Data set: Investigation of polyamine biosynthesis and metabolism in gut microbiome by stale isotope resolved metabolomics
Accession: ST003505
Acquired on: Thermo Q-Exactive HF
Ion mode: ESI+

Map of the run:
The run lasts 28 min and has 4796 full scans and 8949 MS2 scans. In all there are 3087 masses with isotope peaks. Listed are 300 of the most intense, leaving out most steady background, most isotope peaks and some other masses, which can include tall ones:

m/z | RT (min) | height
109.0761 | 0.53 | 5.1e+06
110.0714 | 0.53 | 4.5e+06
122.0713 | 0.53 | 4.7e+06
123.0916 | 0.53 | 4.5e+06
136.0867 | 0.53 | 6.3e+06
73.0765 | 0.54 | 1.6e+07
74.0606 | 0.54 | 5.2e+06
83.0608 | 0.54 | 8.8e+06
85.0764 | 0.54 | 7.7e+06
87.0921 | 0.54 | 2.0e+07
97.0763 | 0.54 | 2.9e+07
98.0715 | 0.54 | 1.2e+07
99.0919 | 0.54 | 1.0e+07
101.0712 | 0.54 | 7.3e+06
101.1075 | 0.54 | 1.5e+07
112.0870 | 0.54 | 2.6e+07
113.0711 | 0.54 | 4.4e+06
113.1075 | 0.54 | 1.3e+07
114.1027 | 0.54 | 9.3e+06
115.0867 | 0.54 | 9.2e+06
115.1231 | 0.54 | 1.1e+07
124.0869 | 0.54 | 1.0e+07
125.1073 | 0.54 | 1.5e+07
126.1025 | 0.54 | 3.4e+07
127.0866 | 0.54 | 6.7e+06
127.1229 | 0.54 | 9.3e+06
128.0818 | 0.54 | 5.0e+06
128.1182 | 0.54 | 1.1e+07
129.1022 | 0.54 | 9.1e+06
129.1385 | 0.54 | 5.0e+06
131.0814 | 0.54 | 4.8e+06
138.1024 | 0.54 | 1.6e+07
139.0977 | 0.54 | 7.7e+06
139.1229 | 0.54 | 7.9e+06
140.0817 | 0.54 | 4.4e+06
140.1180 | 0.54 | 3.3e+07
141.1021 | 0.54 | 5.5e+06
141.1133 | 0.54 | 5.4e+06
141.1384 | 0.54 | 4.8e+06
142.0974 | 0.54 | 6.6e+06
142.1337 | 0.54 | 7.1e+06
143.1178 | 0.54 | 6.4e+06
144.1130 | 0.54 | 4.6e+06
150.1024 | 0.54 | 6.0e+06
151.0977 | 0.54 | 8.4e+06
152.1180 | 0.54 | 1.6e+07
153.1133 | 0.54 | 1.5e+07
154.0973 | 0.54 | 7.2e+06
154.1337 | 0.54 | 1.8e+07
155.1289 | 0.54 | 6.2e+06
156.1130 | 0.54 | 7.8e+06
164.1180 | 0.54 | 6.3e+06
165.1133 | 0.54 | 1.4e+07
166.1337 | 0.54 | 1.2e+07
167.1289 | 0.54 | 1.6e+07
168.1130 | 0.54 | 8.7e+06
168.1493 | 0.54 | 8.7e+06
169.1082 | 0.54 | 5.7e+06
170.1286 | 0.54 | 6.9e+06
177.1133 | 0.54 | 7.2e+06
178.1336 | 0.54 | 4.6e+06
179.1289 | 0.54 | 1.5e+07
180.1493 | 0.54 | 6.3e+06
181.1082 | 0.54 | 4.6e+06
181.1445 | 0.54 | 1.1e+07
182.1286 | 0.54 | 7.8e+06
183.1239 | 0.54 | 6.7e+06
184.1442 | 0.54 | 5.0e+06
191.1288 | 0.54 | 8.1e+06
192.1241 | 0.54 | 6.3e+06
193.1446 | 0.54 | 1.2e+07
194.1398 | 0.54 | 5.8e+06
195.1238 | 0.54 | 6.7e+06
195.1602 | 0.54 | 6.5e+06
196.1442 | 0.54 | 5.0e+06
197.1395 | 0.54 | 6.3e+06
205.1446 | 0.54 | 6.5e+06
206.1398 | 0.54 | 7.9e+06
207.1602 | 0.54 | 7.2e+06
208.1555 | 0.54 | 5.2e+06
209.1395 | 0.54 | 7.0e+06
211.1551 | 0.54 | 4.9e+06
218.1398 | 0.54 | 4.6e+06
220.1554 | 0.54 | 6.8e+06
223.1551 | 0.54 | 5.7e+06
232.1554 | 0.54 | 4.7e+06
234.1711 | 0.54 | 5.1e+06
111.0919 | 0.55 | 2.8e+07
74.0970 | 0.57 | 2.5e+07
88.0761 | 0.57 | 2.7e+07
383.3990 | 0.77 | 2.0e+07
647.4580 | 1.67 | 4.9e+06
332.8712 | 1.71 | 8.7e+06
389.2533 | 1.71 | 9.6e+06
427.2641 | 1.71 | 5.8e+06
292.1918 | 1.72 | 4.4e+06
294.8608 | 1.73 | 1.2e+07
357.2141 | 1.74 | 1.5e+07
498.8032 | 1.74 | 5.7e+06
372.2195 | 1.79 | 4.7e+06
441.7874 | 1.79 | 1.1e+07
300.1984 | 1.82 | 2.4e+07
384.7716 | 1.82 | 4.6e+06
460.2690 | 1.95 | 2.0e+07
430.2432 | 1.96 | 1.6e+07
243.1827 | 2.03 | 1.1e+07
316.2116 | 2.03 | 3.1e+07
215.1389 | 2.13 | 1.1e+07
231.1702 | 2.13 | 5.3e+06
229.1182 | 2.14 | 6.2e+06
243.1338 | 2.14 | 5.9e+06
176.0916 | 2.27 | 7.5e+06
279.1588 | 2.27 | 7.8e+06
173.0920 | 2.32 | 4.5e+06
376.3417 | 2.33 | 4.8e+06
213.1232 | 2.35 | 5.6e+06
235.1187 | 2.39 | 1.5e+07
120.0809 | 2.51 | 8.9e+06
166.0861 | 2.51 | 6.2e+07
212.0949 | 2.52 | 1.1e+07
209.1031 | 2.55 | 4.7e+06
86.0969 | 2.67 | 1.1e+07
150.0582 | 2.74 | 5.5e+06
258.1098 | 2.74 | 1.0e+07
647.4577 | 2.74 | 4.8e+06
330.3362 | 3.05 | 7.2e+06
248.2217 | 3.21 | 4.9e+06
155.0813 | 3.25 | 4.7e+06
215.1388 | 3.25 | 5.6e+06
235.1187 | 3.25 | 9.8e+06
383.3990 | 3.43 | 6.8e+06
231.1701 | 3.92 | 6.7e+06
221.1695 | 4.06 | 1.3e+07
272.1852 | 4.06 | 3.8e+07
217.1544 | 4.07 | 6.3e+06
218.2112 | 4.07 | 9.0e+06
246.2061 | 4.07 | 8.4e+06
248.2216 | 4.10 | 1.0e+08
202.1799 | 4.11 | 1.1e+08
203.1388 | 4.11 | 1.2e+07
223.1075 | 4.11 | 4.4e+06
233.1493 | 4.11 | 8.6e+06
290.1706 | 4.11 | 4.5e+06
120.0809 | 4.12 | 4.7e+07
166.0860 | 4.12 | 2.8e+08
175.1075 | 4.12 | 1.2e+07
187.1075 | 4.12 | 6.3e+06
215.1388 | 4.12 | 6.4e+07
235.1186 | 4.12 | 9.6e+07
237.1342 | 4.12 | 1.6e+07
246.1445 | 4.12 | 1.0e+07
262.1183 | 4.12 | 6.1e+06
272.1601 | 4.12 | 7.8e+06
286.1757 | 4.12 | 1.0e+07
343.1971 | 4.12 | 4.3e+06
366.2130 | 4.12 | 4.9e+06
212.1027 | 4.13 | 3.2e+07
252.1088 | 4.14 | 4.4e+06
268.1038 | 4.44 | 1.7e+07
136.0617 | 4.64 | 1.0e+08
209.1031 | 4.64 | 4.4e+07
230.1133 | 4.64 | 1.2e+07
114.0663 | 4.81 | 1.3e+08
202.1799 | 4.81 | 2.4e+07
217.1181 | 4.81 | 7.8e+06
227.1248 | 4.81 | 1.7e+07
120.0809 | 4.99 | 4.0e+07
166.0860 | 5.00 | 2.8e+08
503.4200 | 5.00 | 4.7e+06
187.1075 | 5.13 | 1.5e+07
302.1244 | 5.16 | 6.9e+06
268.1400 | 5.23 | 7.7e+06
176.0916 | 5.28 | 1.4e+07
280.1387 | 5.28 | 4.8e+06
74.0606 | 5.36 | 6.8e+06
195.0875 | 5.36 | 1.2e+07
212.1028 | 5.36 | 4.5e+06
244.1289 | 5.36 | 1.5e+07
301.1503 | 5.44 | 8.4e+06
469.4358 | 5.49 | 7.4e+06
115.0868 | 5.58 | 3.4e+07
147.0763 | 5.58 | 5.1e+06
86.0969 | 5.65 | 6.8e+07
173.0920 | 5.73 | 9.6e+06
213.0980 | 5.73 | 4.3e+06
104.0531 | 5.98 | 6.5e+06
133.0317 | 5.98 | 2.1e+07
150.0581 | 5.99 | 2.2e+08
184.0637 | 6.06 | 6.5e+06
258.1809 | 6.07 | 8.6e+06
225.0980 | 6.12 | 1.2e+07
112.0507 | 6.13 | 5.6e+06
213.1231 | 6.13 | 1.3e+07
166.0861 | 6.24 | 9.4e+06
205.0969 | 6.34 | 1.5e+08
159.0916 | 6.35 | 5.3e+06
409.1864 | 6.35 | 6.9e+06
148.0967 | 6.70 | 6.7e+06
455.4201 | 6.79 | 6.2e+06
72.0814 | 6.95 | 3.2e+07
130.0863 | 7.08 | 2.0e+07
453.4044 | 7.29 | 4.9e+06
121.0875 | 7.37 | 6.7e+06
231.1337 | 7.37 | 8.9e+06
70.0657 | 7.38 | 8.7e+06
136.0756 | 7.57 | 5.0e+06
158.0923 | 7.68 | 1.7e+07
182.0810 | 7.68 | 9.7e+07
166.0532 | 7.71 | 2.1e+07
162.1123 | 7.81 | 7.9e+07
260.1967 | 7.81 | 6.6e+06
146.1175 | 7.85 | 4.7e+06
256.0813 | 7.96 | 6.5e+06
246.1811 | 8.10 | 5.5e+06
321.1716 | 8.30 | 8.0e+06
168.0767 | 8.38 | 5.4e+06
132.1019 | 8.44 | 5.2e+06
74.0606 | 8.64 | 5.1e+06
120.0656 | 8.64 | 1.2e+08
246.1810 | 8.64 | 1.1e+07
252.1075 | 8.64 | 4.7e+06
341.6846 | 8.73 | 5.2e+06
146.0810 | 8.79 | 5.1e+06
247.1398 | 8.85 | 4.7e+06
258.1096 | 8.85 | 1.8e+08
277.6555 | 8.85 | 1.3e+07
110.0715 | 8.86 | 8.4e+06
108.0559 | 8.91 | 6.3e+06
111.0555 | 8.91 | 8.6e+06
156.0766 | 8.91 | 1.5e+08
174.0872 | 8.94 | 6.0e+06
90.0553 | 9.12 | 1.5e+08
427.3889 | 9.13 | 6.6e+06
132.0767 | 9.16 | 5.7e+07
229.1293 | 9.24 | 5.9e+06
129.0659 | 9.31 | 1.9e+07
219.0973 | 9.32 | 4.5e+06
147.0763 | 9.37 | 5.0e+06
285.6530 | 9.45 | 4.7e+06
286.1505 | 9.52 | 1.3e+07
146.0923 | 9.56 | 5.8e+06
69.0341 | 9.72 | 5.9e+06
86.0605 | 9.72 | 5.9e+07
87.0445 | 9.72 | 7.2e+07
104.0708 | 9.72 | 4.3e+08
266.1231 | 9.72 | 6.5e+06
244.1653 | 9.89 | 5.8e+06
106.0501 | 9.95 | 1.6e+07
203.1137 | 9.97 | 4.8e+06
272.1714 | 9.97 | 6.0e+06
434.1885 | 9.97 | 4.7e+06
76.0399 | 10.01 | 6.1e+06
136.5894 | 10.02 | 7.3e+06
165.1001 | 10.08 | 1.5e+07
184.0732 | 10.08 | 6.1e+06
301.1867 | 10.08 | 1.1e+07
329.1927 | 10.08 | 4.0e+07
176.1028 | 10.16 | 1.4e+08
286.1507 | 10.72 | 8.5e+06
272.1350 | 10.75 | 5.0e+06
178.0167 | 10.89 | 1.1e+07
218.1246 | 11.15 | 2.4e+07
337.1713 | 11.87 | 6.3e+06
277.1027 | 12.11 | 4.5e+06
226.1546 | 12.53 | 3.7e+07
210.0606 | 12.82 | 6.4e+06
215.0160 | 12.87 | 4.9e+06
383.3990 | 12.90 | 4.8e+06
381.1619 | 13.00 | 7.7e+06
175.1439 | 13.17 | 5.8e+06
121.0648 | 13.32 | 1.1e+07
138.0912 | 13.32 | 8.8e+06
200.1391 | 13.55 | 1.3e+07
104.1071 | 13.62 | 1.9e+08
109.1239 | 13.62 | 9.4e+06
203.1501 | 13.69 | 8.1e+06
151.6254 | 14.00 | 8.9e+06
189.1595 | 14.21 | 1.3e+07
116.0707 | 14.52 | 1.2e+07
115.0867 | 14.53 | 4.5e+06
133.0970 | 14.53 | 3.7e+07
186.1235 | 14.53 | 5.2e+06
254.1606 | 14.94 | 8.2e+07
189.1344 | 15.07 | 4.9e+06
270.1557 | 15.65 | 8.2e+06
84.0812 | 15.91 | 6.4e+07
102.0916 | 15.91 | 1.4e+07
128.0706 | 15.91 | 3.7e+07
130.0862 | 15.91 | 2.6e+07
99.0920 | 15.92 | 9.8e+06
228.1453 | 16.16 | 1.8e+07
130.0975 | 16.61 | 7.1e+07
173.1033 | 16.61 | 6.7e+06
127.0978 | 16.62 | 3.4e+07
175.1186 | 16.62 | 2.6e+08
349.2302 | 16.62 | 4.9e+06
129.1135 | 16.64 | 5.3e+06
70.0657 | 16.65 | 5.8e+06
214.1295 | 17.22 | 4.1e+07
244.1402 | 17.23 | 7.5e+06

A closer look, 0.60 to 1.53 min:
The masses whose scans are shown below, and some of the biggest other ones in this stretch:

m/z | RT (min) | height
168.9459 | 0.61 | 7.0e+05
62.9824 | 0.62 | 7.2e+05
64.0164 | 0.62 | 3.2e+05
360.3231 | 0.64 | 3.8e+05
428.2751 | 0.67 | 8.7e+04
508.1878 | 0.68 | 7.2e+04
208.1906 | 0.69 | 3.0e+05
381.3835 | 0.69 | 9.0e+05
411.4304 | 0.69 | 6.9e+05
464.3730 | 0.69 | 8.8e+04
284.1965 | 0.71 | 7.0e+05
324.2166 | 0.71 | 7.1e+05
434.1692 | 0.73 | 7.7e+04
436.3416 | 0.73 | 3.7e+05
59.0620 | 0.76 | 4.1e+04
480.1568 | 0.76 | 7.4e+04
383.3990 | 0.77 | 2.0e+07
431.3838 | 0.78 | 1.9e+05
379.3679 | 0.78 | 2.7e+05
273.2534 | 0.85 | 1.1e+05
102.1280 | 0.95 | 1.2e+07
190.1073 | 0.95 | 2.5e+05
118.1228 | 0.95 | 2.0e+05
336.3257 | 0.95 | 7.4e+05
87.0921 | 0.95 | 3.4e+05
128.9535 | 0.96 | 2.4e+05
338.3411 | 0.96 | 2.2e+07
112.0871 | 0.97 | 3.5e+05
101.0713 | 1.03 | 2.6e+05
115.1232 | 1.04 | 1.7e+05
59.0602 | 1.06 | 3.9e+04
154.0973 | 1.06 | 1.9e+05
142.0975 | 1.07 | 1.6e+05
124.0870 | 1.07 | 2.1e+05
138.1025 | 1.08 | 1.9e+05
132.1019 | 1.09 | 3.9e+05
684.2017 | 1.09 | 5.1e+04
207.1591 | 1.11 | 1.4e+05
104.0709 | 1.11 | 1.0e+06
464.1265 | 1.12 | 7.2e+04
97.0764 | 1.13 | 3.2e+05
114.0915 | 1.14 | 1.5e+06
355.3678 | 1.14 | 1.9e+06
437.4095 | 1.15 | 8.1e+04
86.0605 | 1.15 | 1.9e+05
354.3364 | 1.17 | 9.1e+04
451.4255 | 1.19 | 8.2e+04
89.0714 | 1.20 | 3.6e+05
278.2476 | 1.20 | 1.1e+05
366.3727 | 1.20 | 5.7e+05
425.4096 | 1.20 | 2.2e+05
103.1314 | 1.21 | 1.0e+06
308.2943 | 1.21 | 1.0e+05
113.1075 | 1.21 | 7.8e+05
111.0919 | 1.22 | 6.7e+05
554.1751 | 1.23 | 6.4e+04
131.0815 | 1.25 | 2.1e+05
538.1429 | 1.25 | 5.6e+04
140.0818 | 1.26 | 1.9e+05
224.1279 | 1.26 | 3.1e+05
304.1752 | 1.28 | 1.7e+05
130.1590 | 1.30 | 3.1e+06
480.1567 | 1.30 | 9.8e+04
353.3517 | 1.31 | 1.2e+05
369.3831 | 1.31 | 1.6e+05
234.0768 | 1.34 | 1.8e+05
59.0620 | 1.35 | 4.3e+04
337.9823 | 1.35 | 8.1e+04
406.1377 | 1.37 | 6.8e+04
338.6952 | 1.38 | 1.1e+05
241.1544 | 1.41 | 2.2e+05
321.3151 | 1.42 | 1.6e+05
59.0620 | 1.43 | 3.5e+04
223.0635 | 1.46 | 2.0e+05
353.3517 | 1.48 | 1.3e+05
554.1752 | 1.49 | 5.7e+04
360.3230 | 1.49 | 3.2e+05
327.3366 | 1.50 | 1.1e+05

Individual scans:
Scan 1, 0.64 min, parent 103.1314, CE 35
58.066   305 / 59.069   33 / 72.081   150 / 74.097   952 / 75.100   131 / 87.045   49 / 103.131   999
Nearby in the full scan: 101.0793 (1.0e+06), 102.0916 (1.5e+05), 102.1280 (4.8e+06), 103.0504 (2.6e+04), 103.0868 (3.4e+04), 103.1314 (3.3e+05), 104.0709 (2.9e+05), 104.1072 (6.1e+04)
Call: Tentatively Triethylamine, CCN(CC)CC (C6H15N, [M+H]+). What was isolated is the M+1 isotope of that ion.

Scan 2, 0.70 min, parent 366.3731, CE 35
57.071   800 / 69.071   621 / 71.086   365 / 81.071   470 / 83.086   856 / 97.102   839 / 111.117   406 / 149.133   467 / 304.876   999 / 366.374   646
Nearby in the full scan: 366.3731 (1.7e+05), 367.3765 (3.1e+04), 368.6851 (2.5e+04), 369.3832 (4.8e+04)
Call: The ion is C24H48NO+. A better scan would help confirm this.
Assigned peaks: m/z 366.374 C24H48NO+ (precursor) | m/z 149.133 C11H17+ | m/z 111.117 C8H15+ | m/z 97.102 C7H13+ | m/z 83.086 C6H11+ | m/z 81.071 C6H9+ | m/z 71.086 C5H11+ | m/z 69.071 C5H9+ | m/z 57.071 C4H9+

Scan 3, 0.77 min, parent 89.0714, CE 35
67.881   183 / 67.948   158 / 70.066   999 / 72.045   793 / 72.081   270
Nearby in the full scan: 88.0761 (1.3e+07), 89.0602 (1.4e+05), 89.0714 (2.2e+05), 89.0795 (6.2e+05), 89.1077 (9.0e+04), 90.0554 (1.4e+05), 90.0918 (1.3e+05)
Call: Likely formula C3H8N2O ([M+H]+, ion C3H9N2O+). The spectrum may be mixed.

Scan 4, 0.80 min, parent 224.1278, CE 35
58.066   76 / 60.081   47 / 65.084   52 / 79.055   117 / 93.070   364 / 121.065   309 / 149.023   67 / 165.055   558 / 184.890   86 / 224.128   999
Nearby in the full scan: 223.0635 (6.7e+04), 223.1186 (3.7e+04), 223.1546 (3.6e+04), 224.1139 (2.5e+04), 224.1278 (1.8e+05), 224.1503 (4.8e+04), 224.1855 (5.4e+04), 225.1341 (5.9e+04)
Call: The ion is C12H18NO3+.
Ranked candidates for C12H18NO3 [M]+: tyrosine betaine, C[N+](C)(C)C(Cc1ccc(O)cc1)C(=O)O, p=10% | C[N+](C)(C)CC(OC(=O)O)c1ccccc1 (in silico), p=5% | none of these, p=85%
Assigned peaks: m/z 224.128 C12H18NO3+ (precursor) | m/z 165.055 C9H9O3+ (C3H9N lost) | m/z 121.065 C8H9O+ (C4H9NO2 lost) | m/z 93.070 C7H9+ (C5H9NO3 lost) | m/z 79.055 C6H7+ (C6H11NO3 lost) | m/z 60.081 C3H10N+ (C9H8O3 lost) | m/z 58.066 C3H8N+ (C9H10O3 lost)

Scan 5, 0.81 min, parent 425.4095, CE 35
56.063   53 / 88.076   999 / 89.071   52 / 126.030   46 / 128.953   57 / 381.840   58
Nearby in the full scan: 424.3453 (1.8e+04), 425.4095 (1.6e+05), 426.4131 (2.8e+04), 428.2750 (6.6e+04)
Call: Candidate ion formulas, none certain: C26H53N2O2+, score 0.76. The first would be C26H52N2O2 as [M+H]+. Under C26H53N2O2+: fragment formulas: 89.071 C3H9N2O+, 88.076 C4H10NO+.

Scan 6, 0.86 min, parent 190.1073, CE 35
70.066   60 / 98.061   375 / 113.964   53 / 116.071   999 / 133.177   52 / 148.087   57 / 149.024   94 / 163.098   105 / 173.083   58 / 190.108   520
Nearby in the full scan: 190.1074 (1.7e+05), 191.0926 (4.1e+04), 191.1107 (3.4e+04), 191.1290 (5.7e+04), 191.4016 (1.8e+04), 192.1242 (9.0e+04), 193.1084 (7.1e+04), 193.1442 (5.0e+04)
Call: The ion is C8H16NO4+.
Assigned peaks: m/z 190.108 C8H16NO4+ (precursor) | m/z 116.071 C5H10NO2+ (C3H6O2 lost) | m/z 98.061 C5H8NO+ (C3H8O3 lost) | m/z 70.066 C4H8N+ (C4H8O4 lost)

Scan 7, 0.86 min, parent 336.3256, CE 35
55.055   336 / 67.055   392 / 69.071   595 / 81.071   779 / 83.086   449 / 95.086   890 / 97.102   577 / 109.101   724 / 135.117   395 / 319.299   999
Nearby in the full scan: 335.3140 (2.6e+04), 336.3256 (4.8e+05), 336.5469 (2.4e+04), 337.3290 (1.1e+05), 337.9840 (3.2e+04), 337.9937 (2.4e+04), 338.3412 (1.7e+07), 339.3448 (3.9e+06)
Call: Likely formula C22H41NO ([M+H]+, ion C22H42NO+).
Assigned peaks: m/z 319.299 C22H39O+ (NH3 lost) | m/z 135.117 C10H15+ | m/z 109.101 C8H13+ | m/z 97.102 C7H13+ | m/z 95.086 C7H11+ | m/z 83.086 C6H11+ | m/z 81.071 C6H9+ | m/z 69.071 C5H9+ | m/z 67.055 C5H7+ | m/z 55.055 C4H7+

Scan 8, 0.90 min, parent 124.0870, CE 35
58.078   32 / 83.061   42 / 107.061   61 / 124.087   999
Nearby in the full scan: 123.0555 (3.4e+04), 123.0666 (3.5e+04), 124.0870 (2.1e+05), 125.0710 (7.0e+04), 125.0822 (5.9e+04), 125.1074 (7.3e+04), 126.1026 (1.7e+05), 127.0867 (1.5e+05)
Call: The ion is C6H10N3+.
Assigned peaks: m/z 124.087 C6H10N3+ (precursor) | m/z 107.061 C6H7N2+ (NH3 lost) | m/z 83.061 C4H7N2+ (C2H3N lost)

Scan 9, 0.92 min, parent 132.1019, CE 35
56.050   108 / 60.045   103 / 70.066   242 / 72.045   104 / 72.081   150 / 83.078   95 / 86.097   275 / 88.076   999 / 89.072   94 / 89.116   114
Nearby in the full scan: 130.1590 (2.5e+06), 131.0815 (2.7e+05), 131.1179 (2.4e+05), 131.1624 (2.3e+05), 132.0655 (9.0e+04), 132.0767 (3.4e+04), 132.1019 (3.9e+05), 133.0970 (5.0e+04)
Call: Likely formula C6H13NO2 ([M+H]+, ion C6H14NO2+).
Ranked candidates for C6H13NO2 [M+H]+: 4-(2-Hydroxyethyl)morpholine, OCCN1CCOCC1, p=17% | none of these, p=83%
Assigned peaks: m/z 88.076 C4H10NO+ (C2H4O lost) | m/z 86.097 C5H12N+ (CH2O2 lost) | m/z 72.081 C4H10N+ (C2H4O2 lost) | m/z 72.045 C3H6NO+ (C3H8O lost) | m/z 70.066 C4H8N+ (C2H6O2 lost) | m/z 60.045 C2H6NO+ (C4H8O lost) | m/z 56.050 C3H6N+ (C3H8O2 lost)

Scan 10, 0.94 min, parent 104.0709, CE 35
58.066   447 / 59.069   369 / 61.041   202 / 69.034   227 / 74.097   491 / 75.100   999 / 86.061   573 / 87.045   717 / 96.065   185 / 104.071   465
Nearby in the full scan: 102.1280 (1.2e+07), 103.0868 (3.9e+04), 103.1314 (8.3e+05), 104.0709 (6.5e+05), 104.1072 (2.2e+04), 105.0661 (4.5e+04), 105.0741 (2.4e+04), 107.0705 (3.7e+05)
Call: Likely formula C4H9NO2 ([M+H]+, ion C4H10NO2+).

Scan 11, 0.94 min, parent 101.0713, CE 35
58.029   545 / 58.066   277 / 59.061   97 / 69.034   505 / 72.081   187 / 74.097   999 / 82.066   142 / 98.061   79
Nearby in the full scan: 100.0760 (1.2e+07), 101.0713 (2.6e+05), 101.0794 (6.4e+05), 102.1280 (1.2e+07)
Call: Tentative composition C4H9N2O+. The spectrum may be mixed.

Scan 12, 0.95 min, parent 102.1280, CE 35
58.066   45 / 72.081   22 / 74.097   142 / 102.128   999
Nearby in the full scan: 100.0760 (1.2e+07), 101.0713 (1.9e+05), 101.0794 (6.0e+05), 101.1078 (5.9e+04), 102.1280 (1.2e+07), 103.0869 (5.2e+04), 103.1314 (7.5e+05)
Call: Tentatively Triethylamine, CCN(CC)CC (C6H15N, [M+H]+).
Ranked candidates for C6H15N [M+H]+: Triethylamine, CCN(CC)CC, p=55% | none of these, p=45%
Assigned peaks: m/z 102.128 C6H16N+ (precursor) | m/z 74.097 C4H12N+ (C2H4 lost) | m/z 72.081 C4H10N+ (C2H6 lost) | m/z 58.066 C3H8N+ (C3H8 lost)

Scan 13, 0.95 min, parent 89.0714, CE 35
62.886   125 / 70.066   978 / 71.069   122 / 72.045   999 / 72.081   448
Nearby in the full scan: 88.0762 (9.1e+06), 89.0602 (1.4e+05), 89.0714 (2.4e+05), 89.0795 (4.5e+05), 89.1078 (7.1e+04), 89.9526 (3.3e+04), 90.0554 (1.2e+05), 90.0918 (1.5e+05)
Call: Likely formula C3H8N2O ([M+H]+, ion C3H9N2O+). The spectrum may be mixed.

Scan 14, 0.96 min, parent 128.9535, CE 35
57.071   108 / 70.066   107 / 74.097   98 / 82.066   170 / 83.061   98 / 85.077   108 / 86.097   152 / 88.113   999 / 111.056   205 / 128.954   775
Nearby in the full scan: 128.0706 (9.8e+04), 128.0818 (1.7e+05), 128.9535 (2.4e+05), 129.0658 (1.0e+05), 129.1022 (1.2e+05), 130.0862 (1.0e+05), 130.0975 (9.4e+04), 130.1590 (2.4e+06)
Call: Unassigned. The spectrum may be mixed.

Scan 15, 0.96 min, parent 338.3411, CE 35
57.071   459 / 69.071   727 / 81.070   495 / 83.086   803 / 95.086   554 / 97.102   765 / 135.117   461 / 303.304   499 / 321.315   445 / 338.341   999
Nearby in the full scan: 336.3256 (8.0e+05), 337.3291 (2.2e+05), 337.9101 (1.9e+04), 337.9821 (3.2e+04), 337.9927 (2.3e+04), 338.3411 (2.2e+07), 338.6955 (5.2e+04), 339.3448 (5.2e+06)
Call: The ion is C22H44NO+. Likely class: Fatty Acyls. Possibly formed in the source.
Assigned peaks: m/z 338.341 C22H44NO+ (precursor) | m/z 321.315 C22H41O+ (NH3 lost) | m/z 303.304 C22H39+ (H2O + NH3 lost) | m/z 135.117 C10H15+ | m/z 97.102 C7H13+ | m/z 95.086 C7H11+ | m/z 83.086 C6H11+ | m/z 81.070 C6H9+ | m/z 69.071 C5H9+ | m/z 57.071 C4H9+

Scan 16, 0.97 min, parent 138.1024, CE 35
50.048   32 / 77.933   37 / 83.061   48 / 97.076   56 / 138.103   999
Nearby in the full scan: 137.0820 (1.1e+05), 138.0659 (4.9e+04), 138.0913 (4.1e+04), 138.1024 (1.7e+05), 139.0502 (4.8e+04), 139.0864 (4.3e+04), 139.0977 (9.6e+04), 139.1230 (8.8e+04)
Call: The ion is C7H12N3+.
Assigned peaks: m/z 138.103 C7H12N3+ (precursor) | m/z 97.076 C5H9N2+ (C2H3N lost) | m/z 83.061 C4H7N2+ (C3H5N lost)

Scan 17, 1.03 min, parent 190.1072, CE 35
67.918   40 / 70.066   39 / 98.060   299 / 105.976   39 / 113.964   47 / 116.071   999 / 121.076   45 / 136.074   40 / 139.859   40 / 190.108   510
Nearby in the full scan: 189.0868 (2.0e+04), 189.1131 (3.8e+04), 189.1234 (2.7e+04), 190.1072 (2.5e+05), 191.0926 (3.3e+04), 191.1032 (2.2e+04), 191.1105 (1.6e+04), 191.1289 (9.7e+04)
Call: The ion is C8H16NO4+. Likely class: Carboxylic acids and derivatives.
Assigned peaks: m/z 190.108 C8H16NO4+ (precursor) | m/z 116.071 C5H10NO2+ (C3H6O2 lost) | m/z 98.060 C5H8NO+ (C3H8O3 lost)

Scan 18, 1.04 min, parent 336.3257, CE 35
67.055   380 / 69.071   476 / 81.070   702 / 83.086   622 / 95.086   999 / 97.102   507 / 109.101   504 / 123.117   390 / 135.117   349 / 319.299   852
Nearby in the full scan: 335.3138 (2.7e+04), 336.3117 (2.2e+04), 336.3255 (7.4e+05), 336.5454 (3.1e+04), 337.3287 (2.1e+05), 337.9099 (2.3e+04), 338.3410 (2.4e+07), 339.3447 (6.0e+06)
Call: Likely formula C22H41NO ([M+H]+, ion C22H42NO+).
Assigned peaks: m/z 319.299 C22H39O+ (NH3 lost) | m/z 135.117 C10H15+ | m/z 123.117 C9H15+ | m/z 109.101 C8H13+ | m/z 97.102 C7H13+ | m/z 95.086 C7H11+ | m/z 83.086 C6H11+ | m/z 81.070 C6H9+ | m/z 69.071 C5H9+ | m/z 67.055 C5H7+

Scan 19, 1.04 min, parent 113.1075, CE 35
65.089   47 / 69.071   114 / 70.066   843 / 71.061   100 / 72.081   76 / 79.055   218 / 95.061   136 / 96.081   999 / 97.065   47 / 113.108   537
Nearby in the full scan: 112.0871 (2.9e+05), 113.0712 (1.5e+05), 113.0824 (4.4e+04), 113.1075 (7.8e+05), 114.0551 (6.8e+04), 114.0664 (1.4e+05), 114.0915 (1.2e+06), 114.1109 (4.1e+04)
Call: The ion is C6H13N2+.
Assigned peaks: m/z 113.108 C6H13N2+ (precursor) | m/z 96.081 C6H10N+ (NH3 lost) | m/z 72.081 C4H10N+ (C2H3N lost) | m/z 71.061 C3H7N2+ (C3H6 lost) | m/z 70.066 C4H8N+ (C2H5N lost) | m/z 69.071 C5H9+ (CH4N2 lost)

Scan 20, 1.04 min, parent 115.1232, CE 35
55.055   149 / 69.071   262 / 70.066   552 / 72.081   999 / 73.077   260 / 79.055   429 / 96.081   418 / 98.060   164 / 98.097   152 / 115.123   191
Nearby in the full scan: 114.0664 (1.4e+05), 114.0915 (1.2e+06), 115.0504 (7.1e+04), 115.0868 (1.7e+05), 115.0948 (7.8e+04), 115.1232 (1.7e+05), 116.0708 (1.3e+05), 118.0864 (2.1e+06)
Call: Likely formula C6H14N2 ([M+H]+, ion C6H15N2+). The spectrum may be mixed.
Assigned peaks: m/z 115.123 C6H15N2+ (precursor) | m/z 98.097 C6H12N+ (NH3 lost) | m/z 73.077 C3H9N2+ (C3H6 lost) | m/z 72.081 C4H10N+ (C2H5N lost) | m/z 70.066 C4H8N+ (C2H7N lost) | m/z 69.071 C5H9+ (CH6N2 lost) | m/z 55.055 C4H7+ (C2H8N2 lost)

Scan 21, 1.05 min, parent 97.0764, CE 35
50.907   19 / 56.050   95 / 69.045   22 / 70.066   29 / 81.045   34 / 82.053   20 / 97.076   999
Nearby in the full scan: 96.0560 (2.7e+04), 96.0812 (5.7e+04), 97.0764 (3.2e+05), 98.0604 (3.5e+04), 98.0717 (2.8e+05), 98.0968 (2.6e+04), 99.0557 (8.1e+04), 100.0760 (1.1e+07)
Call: The ion is C5H9N2+.
Assigned peaks: m/z 97.076 C5H9N2+ (precursor) | m/z 81.045 C4H5N2+ (CH4 lost) | m/z 70.066 C4H8N+ (HCN lost) | m/z 69.045 C3H5N2+ (C2H4 lost) | m/z 56.050 C3H6N+ (C2H3N lost)

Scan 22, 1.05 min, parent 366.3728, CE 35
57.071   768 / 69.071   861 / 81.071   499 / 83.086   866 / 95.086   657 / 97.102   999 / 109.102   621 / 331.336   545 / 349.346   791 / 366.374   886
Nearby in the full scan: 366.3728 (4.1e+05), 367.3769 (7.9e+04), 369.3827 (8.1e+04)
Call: Likely formula C24H47NO ([M+H]+, ion C24H48NO+). Likely class: Fatty Acyls.
Assigned peaks: m/z 366.374 C24H48NO+ (precursor) | m/z 331.336 C24H43+ (H2O + NH3 lost) | m/z 109.102 C8H13+ | m/z 97.102 C7H13+ | m/z 95.086 C7H11+ | m/z 83.086 C6H11+ | m/z 81.071 C6H9+ | m/z 69.071 C5H9+ | m/z 57.071 C4H9+

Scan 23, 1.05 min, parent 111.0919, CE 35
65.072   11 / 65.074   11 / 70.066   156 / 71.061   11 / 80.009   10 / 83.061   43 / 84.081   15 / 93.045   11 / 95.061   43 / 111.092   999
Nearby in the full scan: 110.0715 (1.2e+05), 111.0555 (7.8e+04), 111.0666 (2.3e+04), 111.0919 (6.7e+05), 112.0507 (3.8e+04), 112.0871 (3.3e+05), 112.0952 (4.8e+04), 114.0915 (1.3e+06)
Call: The ion is C6H11N2+.
Assigned peaks: m/z 111.092 C6H11N2+ (precursor) | m/z 95.061 C5H7N2+ (CH4 lost) | m/z 84.081 C5H10N+ (HCN lost) | m/z 83.061 C4H7N2+ (C2H4 lost) | m/z 71.061 C3H7N2+ (C3H4 lost) | m/z 70.066 C4H8N+ (C2H3N lost)

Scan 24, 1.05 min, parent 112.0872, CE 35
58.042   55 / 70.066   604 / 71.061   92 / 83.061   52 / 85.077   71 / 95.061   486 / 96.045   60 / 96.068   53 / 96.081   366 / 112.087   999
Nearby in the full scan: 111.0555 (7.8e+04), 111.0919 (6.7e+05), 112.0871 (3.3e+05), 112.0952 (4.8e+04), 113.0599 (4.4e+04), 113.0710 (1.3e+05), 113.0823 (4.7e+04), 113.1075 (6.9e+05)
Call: Likely formula C5H9N3 ([M+H]+, ion C5H10N3+).
Ranked candidates for C5H9N3 [M+H]+: Histamine, NCCc1c[nH]cn1, p=19% | none of these, p=81%
Assigned peaks: m/z 112.087 C5H10N3+ (precursor) | m/z 95.061 C5H7N2+ (NH3 lost) | m/z 85.077 C4H9N2+ (HCN lost) | m/z 83.061 C4H7N2+ (CH3N lost) | m/z 71.061 C3H7N2+ (C2H3N lost) | m/z 70.066 C4H8N+ (CH2N2 lost)

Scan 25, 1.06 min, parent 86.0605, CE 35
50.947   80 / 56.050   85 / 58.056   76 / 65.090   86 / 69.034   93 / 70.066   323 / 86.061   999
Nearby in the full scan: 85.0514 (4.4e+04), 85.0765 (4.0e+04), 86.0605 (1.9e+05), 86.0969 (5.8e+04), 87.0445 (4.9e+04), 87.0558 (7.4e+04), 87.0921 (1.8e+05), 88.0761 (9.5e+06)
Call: Losses from the precursor: NH3 to 69.034, CH2O to 56.050. Fragments with one fitting formula: 70.066 C4H8N+, 69.034 C4H5O+.

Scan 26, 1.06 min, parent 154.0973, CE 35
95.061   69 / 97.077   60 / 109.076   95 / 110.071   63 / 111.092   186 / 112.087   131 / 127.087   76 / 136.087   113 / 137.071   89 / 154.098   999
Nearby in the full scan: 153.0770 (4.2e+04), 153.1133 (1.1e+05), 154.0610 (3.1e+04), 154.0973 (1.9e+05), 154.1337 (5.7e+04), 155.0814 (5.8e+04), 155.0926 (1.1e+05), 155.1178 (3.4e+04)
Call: Likely formula C7H11N3O ([M+H]+, ion C7H12N3O+).
Assigned peaks: m/z 154.098 C7H12N3O+ (precursor) | m/z 137.071 C7H9N2O+ (NH3 lost) | m/z 136.087 C7H10N3+ (H2O lost) | m/z 127.087 C6H11N2O+ (HCN lost) | m/z 112.087 C5H10N3+ (C2H2O lost) | m/z 111.092 C6H11N2+ (HNCO lost) | m/z 110.071 C5H8N3+ (C2H4O lost) | m/z 109.076 C6H9N2+ (CH3NO lost) | m/z 97.077 C5H9N2+ (C2H3NO lost) | m/z 95.061 C5H7N2+ (C2H5NO lost)

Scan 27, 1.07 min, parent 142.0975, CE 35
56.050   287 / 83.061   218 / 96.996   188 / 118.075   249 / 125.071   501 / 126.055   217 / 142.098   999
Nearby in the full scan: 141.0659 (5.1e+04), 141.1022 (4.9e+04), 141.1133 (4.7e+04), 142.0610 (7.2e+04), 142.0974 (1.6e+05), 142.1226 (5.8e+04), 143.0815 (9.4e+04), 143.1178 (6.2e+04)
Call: Tentative composition C6H12N3O+. The spectrum may be mixed.
Ranked candidates for C6H11N3O [M+H]+: 4-[(2R)-2-aminopropyl]-1,3-dihydroimidazol-2-one, CC(N)Cc1c[nH]c(=O)[nH]1, p=12% | 3-methoxy-5-methyl-1,2-dihydropyrazin-2-amine, COC1=NC(C)=CNC1N, p=5% | 5-(3-aminopropyl)-1,2-dihydropyrazol-3-one, NCCCc1cc(=O)[nH][nH]1, p=4% | none of these, p=79%
Assigned peaks: m/z 142.098 C6H12N3O+ (precursor) | m/z 125.071 C6H9N2O+ (NH3 lost) | m/z 83.061 C4H7N2+ (C2H5NO lost) | m/z 56.050 C3H6N+ (C3H6N2O lost)

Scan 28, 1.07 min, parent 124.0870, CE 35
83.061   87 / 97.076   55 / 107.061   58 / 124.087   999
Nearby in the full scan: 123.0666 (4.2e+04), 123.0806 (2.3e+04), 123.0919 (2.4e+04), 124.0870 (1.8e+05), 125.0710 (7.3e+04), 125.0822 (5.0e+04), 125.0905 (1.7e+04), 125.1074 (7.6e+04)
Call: The ion is C6H10N3+.
Assigned peaks: m/z 124.087 C6H10N3+ (precursor) | m/z 107.061 C6H7N2+ (NH3 lost) | m/z 97.076 C5H9N2+ (HCN lost) | m/z 83.061 C4H7N2+ (C2H3N lost)

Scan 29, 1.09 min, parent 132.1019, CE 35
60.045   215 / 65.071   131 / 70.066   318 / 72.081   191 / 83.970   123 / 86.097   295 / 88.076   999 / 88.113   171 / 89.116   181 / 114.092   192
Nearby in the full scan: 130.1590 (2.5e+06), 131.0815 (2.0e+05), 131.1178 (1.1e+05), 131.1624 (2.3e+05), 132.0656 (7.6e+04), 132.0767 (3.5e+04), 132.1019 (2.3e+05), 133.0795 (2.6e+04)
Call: Likely formula C6H13NO2 ([M+H]+, ion C6H14NO2+).
Ranked candidates for C6H13NO2 [M+H]+: 4-(2-Hydroxyethyl)morpholine, OCCN1CCOCC1, p=17% | none of these, p=83%
Assigned peaks: m/z 114.092 C6H12NO+ (H2O lost) | m/z 88.113 C5H14N+ (CO2 lost) | m/z 88.076 C4H10NO+ (C2H4O lost) | m/z 86.097 C5H12N+ (CH2O2 lost) | m/z 72.081 C4H10N+ (C2H4O2 lost) | m/z 70.066 C4H8N+ (C2H6O2 lost) | m/z 60.045 C2H6NO+ (C4H8O lost)

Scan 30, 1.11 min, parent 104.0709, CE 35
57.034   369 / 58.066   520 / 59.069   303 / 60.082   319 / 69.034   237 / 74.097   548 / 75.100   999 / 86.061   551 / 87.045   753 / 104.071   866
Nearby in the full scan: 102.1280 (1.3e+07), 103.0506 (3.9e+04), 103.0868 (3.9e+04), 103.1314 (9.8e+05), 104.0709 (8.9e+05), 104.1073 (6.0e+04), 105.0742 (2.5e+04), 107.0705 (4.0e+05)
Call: Likely formula C4H9NO2 ([M+H]+, ion C4H10NO2+).
Ranked candidates for C4H9NO2 [M+H]+: 3-aminoisobutanoic acid, CC(CN)C(=O)O, p=38% | gamma-Aminobutyric acid, NCCCC(=O)O, p=8% | none of these, p=54%
Assigned peaks: m/z 104.071 C4H10NO2+ (precursor) | m/z 87.045 C4H7O2+ (NH3 lost) | m/z 86.061 C4H8NO+ (H2O lost) | m/z 69.034 C4H5O+ (H2O + NH3 lost) | m/z 60.082 C3H10N+ (CO2 lost) | m/z 58.066 C3H8N+ (CH2O2 lost) | m/z 57.034 C3H5O+ (CH5NO lost)

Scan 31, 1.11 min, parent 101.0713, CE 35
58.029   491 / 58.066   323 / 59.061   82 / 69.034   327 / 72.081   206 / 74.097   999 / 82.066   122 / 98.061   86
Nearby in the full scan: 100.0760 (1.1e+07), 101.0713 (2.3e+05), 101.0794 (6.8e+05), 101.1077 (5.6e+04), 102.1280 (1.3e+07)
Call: Tentative composition C4H9N2O+. The spectrum may be mixed.

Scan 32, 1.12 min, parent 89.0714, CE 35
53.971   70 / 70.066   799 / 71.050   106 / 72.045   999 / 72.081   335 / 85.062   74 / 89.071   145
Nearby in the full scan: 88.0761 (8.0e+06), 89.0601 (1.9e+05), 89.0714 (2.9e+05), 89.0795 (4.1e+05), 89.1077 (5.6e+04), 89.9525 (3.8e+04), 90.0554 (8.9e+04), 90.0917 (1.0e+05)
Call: Likely formula C3H8N2O ([M+H]+, ion C3H9N2O+). The spectrum may be mixed.

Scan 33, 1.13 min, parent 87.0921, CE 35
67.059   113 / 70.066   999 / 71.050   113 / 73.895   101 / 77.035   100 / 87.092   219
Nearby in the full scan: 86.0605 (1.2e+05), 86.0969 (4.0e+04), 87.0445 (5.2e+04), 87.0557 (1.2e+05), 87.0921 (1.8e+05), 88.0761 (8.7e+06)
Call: Tentative composition C4H11N2+. The spectrum may be mixed.
Ranked candidates for C4H10N2 [M+H]+: 3-iminobutan-2-amine, CC(=N)C(C)N, p=14% | 2-methylcyclopropane-1,1-diamine, CC1CC1(N)N, p=5% | but-3-ene-2,2-diamine, C=CC(C)(N)N, p=5% | none of these, p=76%
Assigned peaks: m/z 87.092 C4H11N2+ (precursor) | m/z 70.066 C4H8N+ (NH3 lost)

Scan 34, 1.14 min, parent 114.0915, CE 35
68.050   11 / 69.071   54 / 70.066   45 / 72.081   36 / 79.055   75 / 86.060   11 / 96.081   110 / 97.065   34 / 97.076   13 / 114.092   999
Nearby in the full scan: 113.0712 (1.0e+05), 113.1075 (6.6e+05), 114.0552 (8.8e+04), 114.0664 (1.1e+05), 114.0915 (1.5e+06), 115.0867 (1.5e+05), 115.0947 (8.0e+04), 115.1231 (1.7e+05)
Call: The ion is C6H12NO+.
Assigned peaks: m/z 114.092 C6H12NO+ (precursor) | m/z 97.065 C6H9O+ (NH3 lost) | m/z 96.081 C6H10N+ (H2O lost) | m/z 86.060 C4H8NO+ (C2H4 lost) | m/z 79.055 C6H7+ (H2O + NH3 lost) | m/z 72.081 C4H10N+ (C2H2O lost) | m/z 70.066 C4H8N+ (C2H4O lost) | m/z 69.071 C5H9+ (CH3NO lost) | m/z 68.050 C4H6N+ (C2H6O lost)

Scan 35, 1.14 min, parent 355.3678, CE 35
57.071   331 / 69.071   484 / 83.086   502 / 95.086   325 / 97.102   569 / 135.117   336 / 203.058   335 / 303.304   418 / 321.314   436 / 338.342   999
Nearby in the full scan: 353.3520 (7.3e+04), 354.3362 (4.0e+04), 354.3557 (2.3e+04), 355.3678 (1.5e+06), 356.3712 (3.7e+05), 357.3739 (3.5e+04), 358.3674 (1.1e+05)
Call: Likely formula C22H43NO ([M+NH4]+, ion C22H47N2O+).
Assigned peaks: m/z 338.342 C22H44NO+ (NH3 lost) | m/z 135.117 C10H15+ | m/z 97.102 C7H13+ | m/z 95.086 C7H11+ | m/z 83.086 C6H11+ | m/z 69.071 C5H9+ | m/z 57.071 C4H9+

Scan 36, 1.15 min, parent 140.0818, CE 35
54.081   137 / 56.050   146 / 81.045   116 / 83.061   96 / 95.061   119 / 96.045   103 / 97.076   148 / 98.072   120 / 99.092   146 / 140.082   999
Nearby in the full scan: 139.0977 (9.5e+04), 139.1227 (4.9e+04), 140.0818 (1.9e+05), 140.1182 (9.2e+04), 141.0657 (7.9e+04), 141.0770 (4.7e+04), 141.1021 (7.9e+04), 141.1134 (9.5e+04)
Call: Likely formula C6H9N3O ([M+H]+, ion C6H10N3O+).
Ranked candidates: Cn1c[n+](C)cc1C=NO as [M]+, p=13% | 1-methyl-2H-pyrazine-6-carboxamide, CN1CC=NC=C1C(N)=O as [M+H]+, p=3% | none of these, p=84%
Assigned peaks: m/z 140.082 C6H10N3O+ (precursor) | m/z 98.072 C4H8N3+ (C2H2O lost) | m/z 97.076 C5H9N2+ (HNCO lost) | m/z 96.045 C5H6NO+ (CH4N2 lost) | m/z 95.061 C5H7N2+ (CH3NO lost) | m/z 83.061 C4H7N2+ (C2H3NO lost) | m/z 81.045 C4H5N2+ (C2H5NO lost) | m/z 56.050 C3H6N+ (C3H4N2O lost)

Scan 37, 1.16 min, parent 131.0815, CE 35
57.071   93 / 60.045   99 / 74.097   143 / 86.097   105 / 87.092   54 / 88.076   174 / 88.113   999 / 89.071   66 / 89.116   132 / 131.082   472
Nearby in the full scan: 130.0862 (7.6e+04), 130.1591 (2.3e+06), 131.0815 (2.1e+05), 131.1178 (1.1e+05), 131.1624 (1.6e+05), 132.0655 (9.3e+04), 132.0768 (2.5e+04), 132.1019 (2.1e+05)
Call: Likely formula C5H10N2O2 ([M+H]+, ion C5H11N2O2+). The spectrum may be mixed.

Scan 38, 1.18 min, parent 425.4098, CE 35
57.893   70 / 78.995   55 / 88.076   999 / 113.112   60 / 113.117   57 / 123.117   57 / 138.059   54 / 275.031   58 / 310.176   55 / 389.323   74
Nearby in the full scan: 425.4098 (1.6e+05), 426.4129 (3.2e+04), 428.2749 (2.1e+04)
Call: Fragments with one fitting formula: 123.117 C9H15+, 88.076 C4H10NO+. Candidate ion formulas, none certain: C26H53N2O2+, score 0.37.

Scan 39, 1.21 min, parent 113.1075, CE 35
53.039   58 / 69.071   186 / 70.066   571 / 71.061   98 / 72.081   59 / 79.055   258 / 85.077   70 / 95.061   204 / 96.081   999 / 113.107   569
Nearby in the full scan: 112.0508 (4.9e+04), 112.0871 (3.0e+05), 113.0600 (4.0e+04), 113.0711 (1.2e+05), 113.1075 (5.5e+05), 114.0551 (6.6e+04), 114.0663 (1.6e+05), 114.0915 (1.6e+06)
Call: The ion is C6H13N2+.
Assigned peaks: m/z 113.107 C6H13N2+ (precursor) | m/z 96.081 C6H10N+ (NH3 lost) | m/z 85.077 C4H9N2+ (C2H4 lost) | m/z 72.081 C4H10N+ (C2H3N lost) | m/z 71.061 C3H7N2+ (C3H6 lost) | m/z 70.066 C4H8N+ (C2H5N lost) | m/z 69.071 C5H9+ (CH4N2 lost) | m/z 53.039 C4H5+ (C2H8N2 lost)

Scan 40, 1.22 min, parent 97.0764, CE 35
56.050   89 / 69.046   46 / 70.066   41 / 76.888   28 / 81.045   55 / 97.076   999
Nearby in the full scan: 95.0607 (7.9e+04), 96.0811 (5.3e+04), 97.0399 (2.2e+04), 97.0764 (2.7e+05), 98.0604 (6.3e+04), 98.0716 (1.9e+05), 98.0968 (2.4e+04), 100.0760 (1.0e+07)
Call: Tentative composition C5H9N2+.
Assigned peaks: m/z 97.076 C5H9N2+ (precursor) | m/z 81.045 C4H5N2+ (CH4 lost) | m/z 70.066 C4H8N+ (HCN lost) | m/z 69.046 C3H5N2+ (C2H4 lost) | m/z 56.050 C3H6N+ (C2H3N lost)

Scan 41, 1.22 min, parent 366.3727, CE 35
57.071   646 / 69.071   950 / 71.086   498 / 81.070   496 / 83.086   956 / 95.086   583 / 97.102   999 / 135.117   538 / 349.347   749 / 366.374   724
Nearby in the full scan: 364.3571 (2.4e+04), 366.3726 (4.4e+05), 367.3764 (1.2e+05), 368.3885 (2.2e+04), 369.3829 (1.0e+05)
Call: Likely formula C24H47NO ([M+H]+, ion C24H48NO+). Likely class: Fatty Acyls.
Assigned peaks: m/z 366.374 C24H48NO+ (precursor) | m/z 349.347 C24H45O+ (NH3 lost) | m/z 135.117 C10H15+ | m/z 97.102 C7H13+ | m/z 95.086 C7H11+ | m/z 83.086 C6H11+ | m/z 81.070 C6H9+ | m/z 71.086 C5H11+ | m/z 69.071 C5H9+ | m/z 57.071 C4H9+

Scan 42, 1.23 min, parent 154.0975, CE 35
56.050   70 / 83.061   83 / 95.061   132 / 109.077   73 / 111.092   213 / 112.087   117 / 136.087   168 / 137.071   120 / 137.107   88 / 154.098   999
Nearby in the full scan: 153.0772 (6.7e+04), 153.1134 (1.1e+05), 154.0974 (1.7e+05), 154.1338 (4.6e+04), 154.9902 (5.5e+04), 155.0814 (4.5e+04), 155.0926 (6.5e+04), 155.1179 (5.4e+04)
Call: [M+H]+ of C7H11N3O, probably N-Acetylhistamine, CC(=O)NCCc1c[nH]cn1. Likely class: Carboxylic acids and derivatives.
Ranked candidates for C7H11N3O [M+H]+: N-Acetylhistamine, CC(=O)NCCc1c[nH]cn1, p=85% | none of these, p=15%
Assigned peaks: m/z 154.098 C7H12N3O+ (precursor) | m/z 137.071 C7H9N2O+ (NH3 lost) | m/z 136.087 C7H10N3+ (H2O lost) | m/z 112.087 C5H10N3+ (C2H2O lost) | m/z 111.092 C6H11N2+ (HNCO lost) | m/z 109.077 C6H9N2+ (CH3NO lost) | m/z 95.061 C5H7N2+ (C2H5NO lost) | m/z 83.061 C4H7N2+ (C3H5NO lost) | m/z 56.050 C3H6N+ (C4H6N2O lost)

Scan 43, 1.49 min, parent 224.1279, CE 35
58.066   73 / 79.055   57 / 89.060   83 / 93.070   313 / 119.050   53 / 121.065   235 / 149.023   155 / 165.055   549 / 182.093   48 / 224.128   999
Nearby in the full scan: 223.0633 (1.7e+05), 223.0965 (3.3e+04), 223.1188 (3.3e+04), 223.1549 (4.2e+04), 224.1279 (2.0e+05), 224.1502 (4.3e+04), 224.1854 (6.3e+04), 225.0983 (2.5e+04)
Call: The ion is C12H18NO3+.
Assigned peaks: m/z 224.128 C12H18NO3+ (precursor) | m/z 165.055 C9H9O3+ (C3H9N lost) | m/z 121.065 C8H9O+ (C4H9NO2 lost) | m/z 119.050 C8H7O+ (C4H11NO2 lost) | m/z 93.070 C7H9+ (C5H9NO3 lost) | m/z 79.055 C6H7+ (C6H11NO3 lost) | m/z 58.066 C3H8N+ (C9H10O3 lost)

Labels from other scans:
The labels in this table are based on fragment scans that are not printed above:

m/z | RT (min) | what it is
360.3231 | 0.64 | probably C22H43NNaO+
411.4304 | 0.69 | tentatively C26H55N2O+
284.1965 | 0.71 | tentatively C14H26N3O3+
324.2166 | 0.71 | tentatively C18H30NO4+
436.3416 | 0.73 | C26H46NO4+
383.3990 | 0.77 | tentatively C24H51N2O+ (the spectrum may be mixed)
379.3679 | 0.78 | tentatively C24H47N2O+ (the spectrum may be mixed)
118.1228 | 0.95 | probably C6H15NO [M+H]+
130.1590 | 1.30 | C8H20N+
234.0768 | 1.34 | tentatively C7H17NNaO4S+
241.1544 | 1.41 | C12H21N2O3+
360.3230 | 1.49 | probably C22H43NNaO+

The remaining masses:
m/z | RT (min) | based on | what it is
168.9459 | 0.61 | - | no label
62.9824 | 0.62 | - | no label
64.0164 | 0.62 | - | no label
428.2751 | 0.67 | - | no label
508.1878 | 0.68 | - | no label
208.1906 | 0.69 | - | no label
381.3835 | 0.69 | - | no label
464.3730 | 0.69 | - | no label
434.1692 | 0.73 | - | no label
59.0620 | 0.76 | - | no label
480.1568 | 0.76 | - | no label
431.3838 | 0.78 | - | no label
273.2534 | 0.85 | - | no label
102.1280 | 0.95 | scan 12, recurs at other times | tentatively Triethylamine, C6H15N [M+H]+, usually a lab contaminant (perhaps background, or a peak's tail)
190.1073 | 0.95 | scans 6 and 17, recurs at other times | C8H16NO4+ (perhaps background, or a peak's tail)
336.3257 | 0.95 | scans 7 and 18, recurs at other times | probably C22H41NO [M+H]+ (perhaps background, or a peak's tail)
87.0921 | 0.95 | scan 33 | tentatively C4H11N2+ (the spectrum may be mixed)
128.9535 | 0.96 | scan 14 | no label
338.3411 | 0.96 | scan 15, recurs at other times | C22H44NO+ (perhaps background, or a peak's tail)
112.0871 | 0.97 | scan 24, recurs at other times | probably C5H9N3 [M+H]+ (perhaps background, or a peak's tail)
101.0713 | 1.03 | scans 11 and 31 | tentatively C4H9N2O+ (the spectrum may be mixed)
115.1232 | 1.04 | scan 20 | probably C6H14N2 [M+H]+ (the spectrum may be mixed)
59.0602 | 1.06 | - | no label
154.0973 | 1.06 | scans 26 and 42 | likely N-Acetylhistamine, C7H11N3O [M+H]+
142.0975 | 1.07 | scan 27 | tentatively C6H12N3O+ (the spectrum may be mixed)
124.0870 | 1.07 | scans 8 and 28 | C6H10N3+
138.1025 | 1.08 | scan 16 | C7H12N3+
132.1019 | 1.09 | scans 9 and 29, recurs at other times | probably C6H13NO2 [M+H]+ (perhaps background, or a peak's tail)
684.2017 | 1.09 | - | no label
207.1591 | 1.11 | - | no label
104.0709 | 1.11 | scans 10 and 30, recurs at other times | probably C4H9NO2 [M+H]+ (perhaps background, or a peak's tail)
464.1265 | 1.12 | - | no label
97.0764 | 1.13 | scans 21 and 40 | C5H9N2+
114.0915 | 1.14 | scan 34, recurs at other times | C6H12NO+ (perhaps background, or a peak's tail)
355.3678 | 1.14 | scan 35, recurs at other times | probably C22H43NO [M+NH4]+ (perhaps background, or a peak's tail)
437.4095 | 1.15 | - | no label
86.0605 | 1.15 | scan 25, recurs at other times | no label (perhaps background, or a peak's tail)
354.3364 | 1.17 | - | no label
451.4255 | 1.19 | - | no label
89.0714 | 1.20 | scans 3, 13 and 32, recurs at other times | probably C3H8N2O [M+H]+ (the spectrum may be mixed) (perhaps background, or a peak's tail)
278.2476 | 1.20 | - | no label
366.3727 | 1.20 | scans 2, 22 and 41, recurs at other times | probably C24H47NO [M+H]+ (perhaps background, or a peak's tail)
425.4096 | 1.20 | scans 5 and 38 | no label
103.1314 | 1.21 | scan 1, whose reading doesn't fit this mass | no label
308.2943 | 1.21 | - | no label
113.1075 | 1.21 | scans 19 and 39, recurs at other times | C6H13N2+ (perhaps background, or a peak's tail)
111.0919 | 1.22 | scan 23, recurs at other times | C6H11N2+ (perhaps background, or a peak's tail)
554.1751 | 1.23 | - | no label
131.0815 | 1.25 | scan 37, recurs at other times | probably C5H10N2O2 [M+H]+ (the spectrum may be mixed) (perhaps background, or a peak's tail)
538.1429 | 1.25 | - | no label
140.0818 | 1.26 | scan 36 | probably C6H9N3O [M+H]+
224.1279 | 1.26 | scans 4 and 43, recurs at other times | C12H18NO3+ (perhaps background, or a peak's tail)
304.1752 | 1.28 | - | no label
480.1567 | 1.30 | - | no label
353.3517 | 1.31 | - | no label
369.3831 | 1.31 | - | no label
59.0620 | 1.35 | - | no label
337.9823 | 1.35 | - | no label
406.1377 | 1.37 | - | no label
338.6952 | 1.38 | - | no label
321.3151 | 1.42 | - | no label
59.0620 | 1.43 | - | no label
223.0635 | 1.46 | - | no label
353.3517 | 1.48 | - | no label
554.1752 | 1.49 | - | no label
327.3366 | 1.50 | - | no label